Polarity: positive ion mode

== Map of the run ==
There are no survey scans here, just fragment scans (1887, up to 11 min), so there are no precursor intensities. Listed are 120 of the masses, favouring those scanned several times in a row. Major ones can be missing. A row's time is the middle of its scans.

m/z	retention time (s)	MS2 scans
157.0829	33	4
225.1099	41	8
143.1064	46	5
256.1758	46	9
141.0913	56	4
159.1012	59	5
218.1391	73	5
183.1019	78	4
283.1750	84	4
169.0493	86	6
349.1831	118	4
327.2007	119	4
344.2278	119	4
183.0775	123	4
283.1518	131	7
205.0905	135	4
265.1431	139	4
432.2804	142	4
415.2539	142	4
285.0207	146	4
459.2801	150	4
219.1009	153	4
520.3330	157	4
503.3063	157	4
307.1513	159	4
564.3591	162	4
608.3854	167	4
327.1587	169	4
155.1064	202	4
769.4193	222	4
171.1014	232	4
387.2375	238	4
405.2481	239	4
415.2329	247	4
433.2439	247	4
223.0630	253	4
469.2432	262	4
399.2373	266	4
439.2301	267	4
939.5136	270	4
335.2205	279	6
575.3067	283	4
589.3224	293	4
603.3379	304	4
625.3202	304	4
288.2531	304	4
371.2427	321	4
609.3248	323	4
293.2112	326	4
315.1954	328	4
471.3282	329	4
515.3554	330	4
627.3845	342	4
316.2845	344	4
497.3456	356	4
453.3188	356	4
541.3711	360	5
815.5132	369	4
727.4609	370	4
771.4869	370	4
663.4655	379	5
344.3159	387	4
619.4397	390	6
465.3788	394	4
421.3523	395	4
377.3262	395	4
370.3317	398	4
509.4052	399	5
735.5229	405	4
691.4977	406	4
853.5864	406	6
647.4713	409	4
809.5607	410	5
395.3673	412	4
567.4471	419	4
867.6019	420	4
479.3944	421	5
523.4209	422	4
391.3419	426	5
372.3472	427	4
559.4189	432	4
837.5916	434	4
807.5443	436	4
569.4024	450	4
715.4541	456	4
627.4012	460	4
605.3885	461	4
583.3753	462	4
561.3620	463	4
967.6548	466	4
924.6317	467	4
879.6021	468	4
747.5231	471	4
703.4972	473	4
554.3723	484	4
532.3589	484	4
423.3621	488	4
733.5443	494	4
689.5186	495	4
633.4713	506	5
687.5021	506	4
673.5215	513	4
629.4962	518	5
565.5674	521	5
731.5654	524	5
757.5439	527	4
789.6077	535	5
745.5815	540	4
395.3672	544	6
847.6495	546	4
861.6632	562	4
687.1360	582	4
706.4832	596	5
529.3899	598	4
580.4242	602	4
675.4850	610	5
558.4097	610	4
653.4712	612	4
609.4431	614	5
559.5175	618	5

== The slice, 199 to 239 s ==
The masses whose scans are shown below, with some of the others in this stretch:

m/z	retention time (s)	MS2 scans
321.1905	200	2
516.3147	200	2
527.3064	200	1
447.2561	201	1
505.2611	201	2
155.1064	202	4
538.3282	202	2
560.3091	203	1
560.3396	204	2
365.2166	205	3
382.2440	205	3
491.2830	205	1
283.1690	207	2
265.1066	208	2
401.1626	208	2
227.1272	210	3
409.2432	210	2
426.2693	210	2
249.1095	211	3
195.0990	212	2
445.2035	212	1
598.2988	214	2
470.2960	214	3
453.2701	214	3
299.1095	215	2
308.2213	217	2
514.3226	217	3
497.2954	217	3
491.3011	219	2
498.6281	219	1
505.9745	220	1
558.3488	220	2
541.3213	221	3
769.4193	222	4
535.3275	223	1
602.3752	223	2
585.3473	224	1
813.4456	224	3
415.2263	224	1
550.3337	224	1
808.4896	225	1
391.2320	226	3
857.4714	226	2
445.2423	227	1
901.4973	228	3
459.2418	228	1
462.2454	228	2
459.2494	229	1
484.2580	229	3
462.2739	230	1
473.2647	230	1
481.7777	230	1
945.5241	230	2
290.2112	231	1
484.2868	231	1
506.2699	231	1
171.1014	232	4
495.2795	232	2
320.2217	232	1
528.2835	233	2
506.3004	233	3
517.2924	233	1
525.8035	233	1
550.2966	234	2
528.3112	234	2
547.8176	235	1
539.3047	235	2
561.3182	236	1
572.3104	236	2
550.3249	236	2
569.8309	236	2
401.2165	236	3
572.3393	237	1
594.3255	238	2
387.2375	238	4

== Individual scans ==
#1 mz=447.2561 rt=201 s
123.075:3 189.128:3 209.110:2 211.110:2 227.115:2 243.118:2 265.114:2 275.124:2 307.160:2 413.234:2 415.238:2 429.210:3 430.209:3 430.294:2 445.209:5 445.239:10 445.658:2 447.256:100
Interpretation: Unknown.

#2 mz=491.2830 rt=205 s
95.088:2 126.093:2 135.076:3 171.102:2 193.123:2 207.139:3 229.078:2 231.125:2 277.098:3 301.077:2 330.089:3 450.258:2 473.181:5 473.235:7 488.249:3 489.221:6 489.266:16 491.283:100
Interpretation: Low-mass fragments fit 171.102 C9H15O3+.

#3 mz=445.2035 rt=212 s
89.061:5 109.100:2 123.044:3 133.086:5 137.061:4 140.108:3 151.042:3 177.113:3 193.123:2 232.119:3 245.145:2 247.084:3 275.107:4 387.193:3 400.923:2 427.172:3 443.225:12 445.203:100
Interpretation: Low-mass fragments fit 133.086 C6H13O3+.

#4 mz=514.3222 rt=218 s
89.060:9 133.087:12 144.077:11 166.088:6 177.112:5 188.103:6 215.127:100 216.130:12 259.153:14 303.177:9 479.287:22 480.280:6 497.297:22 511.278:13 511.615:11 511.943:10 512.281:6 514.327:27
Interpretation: Likely formula C23H44O11 ([M+NH4]+, ion C23H48NO11+). This scan alone may not settle the call. (p = 0.88).
Peak formulas, by exact mass: 89.060 C4H9O2+; 133.087 C6H13O3+; 177.112 C8H17O4+; 215.127 C11H19O4+; 259.153 C13H23O5+; 480.280 C22H42NO10+; 497.297 C23H45O11+ loss of NH3; 514.327 precursor
Candidates for C23H44O11 [M+NH4]+, with the chance of each: O=C(O)CCCCCCCC(=O)OCCOCCOCCOCCOCCOCCOCCO (in silico) 16%; something else 84%

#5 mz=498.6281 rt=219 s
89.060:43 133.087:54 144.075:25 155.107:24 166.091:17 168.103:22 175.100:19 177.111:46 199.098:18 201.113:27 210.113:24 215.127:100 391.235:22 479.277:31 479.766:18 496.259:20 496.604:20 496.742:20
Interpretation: Low-mass fragments fit 155.107 C9H15O2+, 89.060 C4H9O2+.

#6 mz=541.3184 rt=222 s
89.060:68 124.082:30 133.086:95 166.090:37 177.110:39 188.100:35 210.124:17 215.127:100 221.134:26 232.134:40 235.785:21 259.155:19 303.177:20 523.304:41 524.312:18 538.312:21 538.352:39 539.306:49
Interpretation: Low-mass fragments fit 133.086 C6H13O3+, 89.060 C4H9O2+.

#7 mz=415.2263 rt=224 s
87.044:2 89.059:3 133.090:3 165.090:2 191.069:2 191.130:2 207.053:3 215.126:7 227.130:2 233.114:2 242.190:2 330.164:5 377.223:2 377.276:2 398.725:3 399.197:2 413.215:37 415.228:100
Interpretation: Low-mass fragments fit 89.059 C4H9O2+, 87.044 C4H7O2+.

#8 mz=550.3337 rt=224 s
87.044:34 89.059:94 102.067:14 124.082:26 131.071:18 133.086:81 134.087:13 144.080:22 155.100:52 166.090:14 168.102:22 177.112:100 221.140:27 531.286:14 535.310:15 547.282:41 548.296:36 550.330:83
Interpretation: Low-mass fragments fit 144.080 C10H10N+, 133.086 C6H13O3+, 89.059 C4H9O2+, 87.044 C4H7O2+.

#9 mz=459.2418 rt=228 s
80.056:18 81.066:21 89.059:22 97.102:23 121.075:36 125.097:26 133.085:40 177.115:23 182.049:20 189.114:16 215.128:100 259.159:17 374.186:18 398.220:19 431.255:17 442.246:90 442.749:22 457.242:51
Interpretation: Low-mass fragments fit 125.097 C8H13O+, 121.075 C7H9N2+, 89.059 C4H9O2+.

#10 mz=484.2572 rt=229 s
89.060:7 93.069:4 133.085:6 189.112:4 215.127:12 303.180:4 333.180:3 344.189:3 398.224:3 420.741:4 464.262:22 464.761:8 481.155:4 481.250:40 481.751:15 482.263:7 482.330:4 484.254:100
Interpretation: Low-mass fragments fit 93.069 C7H9+, 89.060 C4H9O2+.

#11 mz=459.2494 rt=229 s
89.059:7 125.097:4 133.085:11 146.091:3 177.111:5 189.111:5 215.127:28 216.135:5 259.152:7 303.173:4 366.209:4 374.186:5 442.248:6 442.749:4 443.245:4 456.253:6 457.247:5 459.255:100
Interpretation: Low-mass fragments fit 125.097 C8H13O+, 89.059 C4H9O2+.

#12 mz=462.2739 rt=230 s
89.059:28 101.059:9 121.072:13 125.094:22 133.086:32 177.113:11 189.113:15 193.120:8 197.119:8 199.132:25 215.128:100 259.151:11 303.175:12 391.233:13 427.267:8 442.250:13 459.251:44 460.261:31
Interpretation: Low-mass fragments fit 133.086 C6H13O3+, 89.059 C4H9O2+.

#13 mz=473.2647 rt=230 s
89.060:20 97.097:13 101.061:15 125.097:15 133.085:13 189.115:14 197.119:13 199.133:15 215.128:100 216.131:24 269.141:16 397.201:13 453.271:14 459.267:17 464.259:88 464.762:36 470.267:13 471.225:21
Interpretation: Low-mass fragments fit 125.097 C8H13O+, 89.060 C4H9O2+.

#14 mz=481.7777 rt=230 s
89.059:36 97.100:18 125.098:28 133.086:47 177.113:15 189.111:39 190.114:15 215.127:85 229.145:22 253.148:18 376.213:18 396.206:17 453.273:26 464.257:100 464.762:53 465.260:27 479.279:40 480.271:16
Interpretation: Low-mass fragments fit 133.086 C6H13O3+, 97.100 C7H13+, 89.059 C4H9O2+.

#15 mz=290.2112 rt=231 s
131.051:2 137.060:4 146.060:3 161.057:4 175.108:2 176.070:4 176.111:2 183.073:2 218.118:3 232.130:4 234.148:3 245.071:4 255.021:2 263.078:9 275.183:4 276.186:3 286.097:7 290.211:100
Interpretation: Best ion formula, uncertain: C18H28NO2+.

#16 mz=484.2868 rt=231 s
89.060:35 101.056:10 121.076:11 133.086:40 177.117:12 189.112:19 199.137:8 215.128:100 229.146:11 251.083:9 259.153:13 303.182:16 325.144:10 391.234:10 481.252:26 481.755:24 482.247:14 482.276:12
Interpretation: Low-mass fragments fit 133.086 C6H13O3+, 121.076 C7H9N2+, 89.060 C4H9O2+.

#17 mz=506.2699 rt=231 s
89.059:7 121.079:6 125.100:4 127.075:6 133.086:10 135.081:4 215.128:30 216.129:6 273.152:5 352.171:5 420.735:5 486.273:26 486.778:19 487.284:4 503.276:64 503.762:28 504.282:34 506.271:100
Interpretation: Low-mass fragments fit 135.081 C9H11O+, 133.086 C6H13O3+, 127.075 C7H11O2+, 89.059 C4H9O2+.

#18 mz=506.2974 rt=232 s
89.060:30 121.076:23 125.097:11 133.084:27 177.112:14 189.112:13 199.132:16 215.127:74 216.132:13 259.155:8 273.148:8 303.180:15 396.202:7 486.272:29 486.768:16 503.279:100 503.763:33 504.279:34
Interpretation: Best ion formula, uncertain: C25H40N5O6+. The call may need more than this one scan.

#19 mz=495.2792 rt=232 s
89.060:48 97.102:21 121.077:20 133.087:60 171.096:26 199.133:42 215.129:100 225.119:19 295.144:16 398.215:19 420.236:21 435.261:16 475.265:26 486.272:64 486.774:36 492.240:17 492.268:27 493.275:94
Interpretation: Best ion formula, uncertain: C23H43O11+. This scan alone may not settle the call. Much of the strong signal is not assigned to this ion.

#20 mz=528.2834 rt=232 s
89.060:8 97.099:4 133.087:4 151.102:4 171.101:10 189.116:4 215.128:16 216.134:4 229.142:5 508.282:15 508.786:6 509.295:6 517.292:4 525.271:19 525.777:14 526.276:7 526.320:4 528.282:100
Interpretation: No confident match or formula.

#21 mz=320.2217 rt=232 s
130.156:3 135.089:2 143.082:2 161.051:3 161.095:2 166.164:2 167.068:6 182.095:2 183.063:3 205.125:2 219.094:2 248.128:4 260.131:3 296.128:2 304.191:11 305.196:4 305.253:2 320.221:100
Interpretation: Best ion formula, uncertain: C19H30NO3+.

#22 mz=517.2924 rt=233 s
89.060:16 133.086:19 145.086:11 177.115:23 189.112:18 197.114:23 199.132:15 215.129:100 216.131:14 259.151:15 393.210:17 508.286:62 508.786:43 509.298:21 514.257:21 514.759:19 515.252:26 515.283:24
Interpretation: Low-mass fragments fit 133.086 C6H13O3+, 89.060 C4H9O2+.

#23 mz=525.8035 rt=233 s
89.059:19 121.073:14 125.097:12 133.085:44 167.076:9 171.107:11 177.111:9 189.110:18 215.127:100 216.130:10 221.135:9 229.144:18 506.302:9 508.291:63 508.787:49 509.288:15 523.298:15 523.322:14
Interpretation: Low-mass fragments fit 89.059 C4H9O2+.

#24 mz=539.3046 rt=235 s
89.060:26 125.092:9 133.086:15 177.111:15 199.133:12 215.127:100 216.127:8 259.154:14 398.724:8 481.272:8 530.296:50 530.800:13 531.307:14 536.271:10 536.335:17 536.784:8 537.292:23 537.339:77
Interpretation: Low-mass fragments fit 133.086 C6H13O3+, 89.060 C4H9O2+.

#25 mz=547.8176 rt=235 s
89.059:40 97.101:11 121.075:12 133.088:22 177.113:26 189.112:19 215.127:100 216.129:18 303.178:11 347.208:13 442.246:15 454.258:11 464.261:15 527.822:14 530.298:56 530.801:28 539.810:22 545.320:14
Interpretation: Low-mass fragments fit 121.075 C7H9N2+, 97.101 C7H13+, 89.059 C4H9O2+.

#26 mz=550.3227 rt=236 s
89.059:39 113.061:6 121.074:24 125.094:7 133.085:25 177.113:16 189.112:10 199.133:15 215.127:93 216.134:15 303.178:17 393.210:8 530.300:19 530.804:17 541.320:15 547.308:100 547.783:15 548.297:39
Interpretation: Low-mass fragments fit 89.059 C4H9O2+.

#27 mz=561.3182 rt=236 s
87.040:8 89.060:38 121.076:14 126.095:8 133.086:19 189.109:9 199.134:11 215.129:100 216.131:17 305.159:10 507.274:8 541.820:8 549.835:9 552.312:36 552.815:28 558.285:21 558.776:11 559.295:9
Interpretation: Low-mass fragments fit 133.086 C6H13O3+, 121.076 C7H9N2+.

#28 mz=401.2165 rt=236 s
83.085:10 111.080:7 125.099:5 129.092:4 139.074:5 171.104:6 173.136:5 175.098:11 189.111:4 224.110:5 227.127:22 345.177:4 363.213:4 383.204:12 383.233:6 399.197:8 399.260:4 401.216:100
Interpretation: Best ion formula, uncertain: C20H33O8+.

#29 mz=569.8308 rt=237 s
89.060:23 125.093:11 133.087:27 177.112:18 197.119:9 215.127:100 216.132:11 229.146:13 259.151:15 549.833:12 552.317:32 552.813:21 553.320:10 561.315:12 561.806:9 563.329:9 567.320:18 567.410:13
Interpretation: Low-mass fragments fit 89.060 C4H9O2+.

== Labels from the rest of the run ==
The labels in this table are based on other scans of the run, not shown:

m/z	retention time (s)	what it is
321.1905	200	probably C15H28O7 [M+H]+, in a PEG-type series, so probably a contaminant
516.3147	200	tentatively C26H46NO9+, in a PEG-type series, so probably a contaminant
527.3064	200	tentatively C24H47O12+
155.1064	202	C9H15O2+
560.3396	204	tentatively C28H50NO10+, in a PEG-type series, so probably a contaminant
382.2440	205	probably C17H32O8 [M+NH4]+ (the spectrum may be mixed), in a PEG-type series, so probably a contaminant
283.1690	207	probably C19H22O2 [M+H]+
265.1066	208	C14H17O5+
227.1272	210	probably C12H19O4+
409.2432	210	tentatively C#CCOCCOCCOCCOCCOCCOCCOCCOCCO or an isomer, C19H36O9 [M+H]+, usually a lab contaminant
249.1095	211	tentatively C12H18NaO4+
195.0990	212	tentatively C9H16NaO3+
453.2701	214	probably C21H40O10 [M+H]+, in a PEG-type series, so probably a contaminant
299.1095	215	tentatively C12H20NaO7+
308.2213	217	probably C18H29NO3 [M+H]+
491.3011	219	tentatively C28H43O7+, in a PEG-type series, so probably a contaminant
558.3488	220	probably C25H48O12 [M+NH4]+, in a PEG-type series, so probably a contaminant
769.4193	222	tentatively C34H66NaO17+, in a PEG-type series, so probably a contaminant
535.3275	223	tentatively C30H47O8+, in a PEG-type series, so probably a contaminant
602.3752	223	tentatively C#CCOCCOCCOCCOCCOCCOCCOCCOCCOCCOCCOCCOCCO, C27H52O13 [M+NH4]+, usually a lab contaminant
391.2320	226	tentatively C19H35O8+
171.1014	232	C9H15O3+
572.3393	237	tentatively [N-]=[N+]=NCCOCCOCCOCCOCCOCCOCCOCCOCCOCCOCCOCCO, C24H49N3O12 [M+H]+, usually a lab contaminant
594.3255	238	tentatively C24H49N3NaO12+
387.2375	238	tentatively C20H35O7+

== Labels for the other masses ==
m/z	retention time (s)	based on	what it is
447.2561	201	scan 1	unknown
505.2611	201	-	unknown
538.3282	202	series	likely a PEG-type polymer or detergent, in a series 44.026 Da apart in neutral mass
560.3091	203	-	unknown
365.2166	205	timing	probably [M+H]+ of the molecule that gives 382.2440 (C17H32O8), in a PEG-type series, so probably a contaminant
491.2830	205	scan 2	unknown
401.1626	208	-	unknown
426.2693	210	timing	probably [M+NH4]+ of the molecule that gives 409.2432 (tentatively C#CCOCCOCCOCCOCCOCCOCCOCCOCCO or an isomer), usually a lab contaminant
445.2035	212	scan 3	unknown
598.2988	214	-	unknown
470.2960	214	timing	probably [M+NH4]+ of the molecule that gives 453.2701 (C21H40O10), in a PEG-type series, so probably a contaminant
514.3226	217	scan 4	probably C23H44O11 [M+NH4]+, in a PEG-type series, so probably a contaminant
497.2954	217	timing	probably [M+H]+ of the molecule that gives 514.3226 (C23H44O11), in a PEG-type series, so probably a contaminant
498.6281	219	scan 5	unknown
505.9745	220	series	likely a PEG-type polymer or detergent, in a series 44.026 Da apart in neutral mass
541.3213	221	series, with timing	probably [M+H]+ of the molecule that gives 558.3488 (C25H48O12), in a PEG-type series, so probably a contaminant
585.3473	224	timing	probably [M+H]+ of the molecule that gives 602.3752 (tentatively C#CCOCCOCCOCCOCCOCCOCCOCCOCCOCCOCCOCCOCCO), usually a lab contaminant
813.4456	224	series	likely a PEG-type polymer or detergent, in a series 44.026 Da apart in neutral mass
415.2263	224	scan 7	unknown
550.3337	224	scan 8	unknown
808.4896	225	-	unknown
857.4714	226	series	likely a PEG-type polymer or detergent, in a series 44.026 Da apart in neutral mass
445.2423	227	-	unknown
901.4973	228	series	likely a PEG-type polymer or detergent, in a series 44.026 Da apart in neutral mass
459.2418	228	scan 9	unknown
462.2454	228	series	likely a PEG-type polymer or detergent, in a series 44.026 Da apart in neutral mass
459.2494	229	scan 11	unknown
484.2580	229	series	likely a PEG-type polymer or detergent, in a series 44.026 Da apart in neutral mass
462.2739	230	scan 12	unknown
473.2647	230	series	likely a PEG-type polymer or detergent, in a series 44.026 Da apart in neutral mass
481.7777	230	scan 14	unknown
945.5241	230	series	likely a PEG-type polymer or detergent, in a series 44.026 Da apart in neutral mass
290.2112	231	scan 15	tentatively C18H28NO2+
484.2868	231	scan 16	unknown
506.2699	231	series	likely a PEG-type polymer or detergent, in a series 44.026 Da apart in neutral mass
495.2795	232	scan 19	tentatively C23H43O11+ (the spectrum may be mixed), in a PEG-type series, so probably a contaminant
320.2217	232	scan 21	tentatively C19H30NO3+
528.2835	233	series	likely a PEG-type polymer or detergent, in a series 44.026 Da apart in neutral mass
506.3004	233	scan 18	tentatively C25H40N5O6+
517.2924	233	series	likely a PEG-type polymer or detergent, in a series 44.026 Da apart in neutral mass
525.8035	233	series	likely a PEG-type polymer or detergent, in a series 44.026 Da apart in neutral mass
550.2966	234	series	likely a PEG-type polymer or detergent, in a series 44.026 Da apart in neutral mass
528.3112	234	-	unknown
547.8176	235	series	likely a PEG-type polymer or detergent, in a series 44.026 Da apart in neutral mass
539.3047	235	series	likely a PEG-type polymer or detergent, in a series 44.026 Da apart in neutral mass
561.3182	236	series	likely a PEG-type polymer or detergent, in a series 44.026 Da apart in neutral mass
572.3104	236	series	likely a PEG-type polymer or detergent, in a series 44.026 Da apart in neutral mass
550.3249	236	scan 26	unknown
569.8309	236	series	likely a PEG-type polymer or detergent, in a series 44.026 Da apart in neutral mass
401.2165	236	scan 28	tentatively C20H33O8+

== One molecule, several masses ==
- At 205 s, 2 masses probably come from one molecule, C17H32O8, in a PEG-type series, so probably a contaminant: 382.2440 [M+NH4]+ and 365.2166 [M+H]+.
- At 210 s, 2 masses probably come from one molecule, tentatively C#CCOCCOCCOCCOCCOCCOCCOCCOCCO or an isomer (C19H36O9), usually a lab contaminant: 409.2432 [M+H]+ and 426.2693 [M+NH4]+.
- At 214 s, 2 masses probably come from one molecule, C21H40O10, in a PEG-type series, so probably a contaminant: 453.2701 [M+H]+ and 470.2960 [M+NH4]+.
- At 217 s, 2 masses probably come from one molecule, C23H44O11, in a PEG-type series, so probably a contaminant: 514.3226 [M+NH4]+ and 497.2954 [M+H]+.
- At 220 s, 2 masses probably come from one molecule, C25H48O12, in a PEG-type series, so probably a contaminant: 558.3488 [M+NH4]+ and 541.3213 [M+H]+.
- At 223 s, 2 masses probably come from one molecule, tentatively C#CCOCCOCCOCCOCCOCCOCCOCCOCCOCCOCCOCCOCCO (C27H52O13), usually a lab contaminant: 602.3752 [M+NH4]+ and 585.3473 [M+H]+.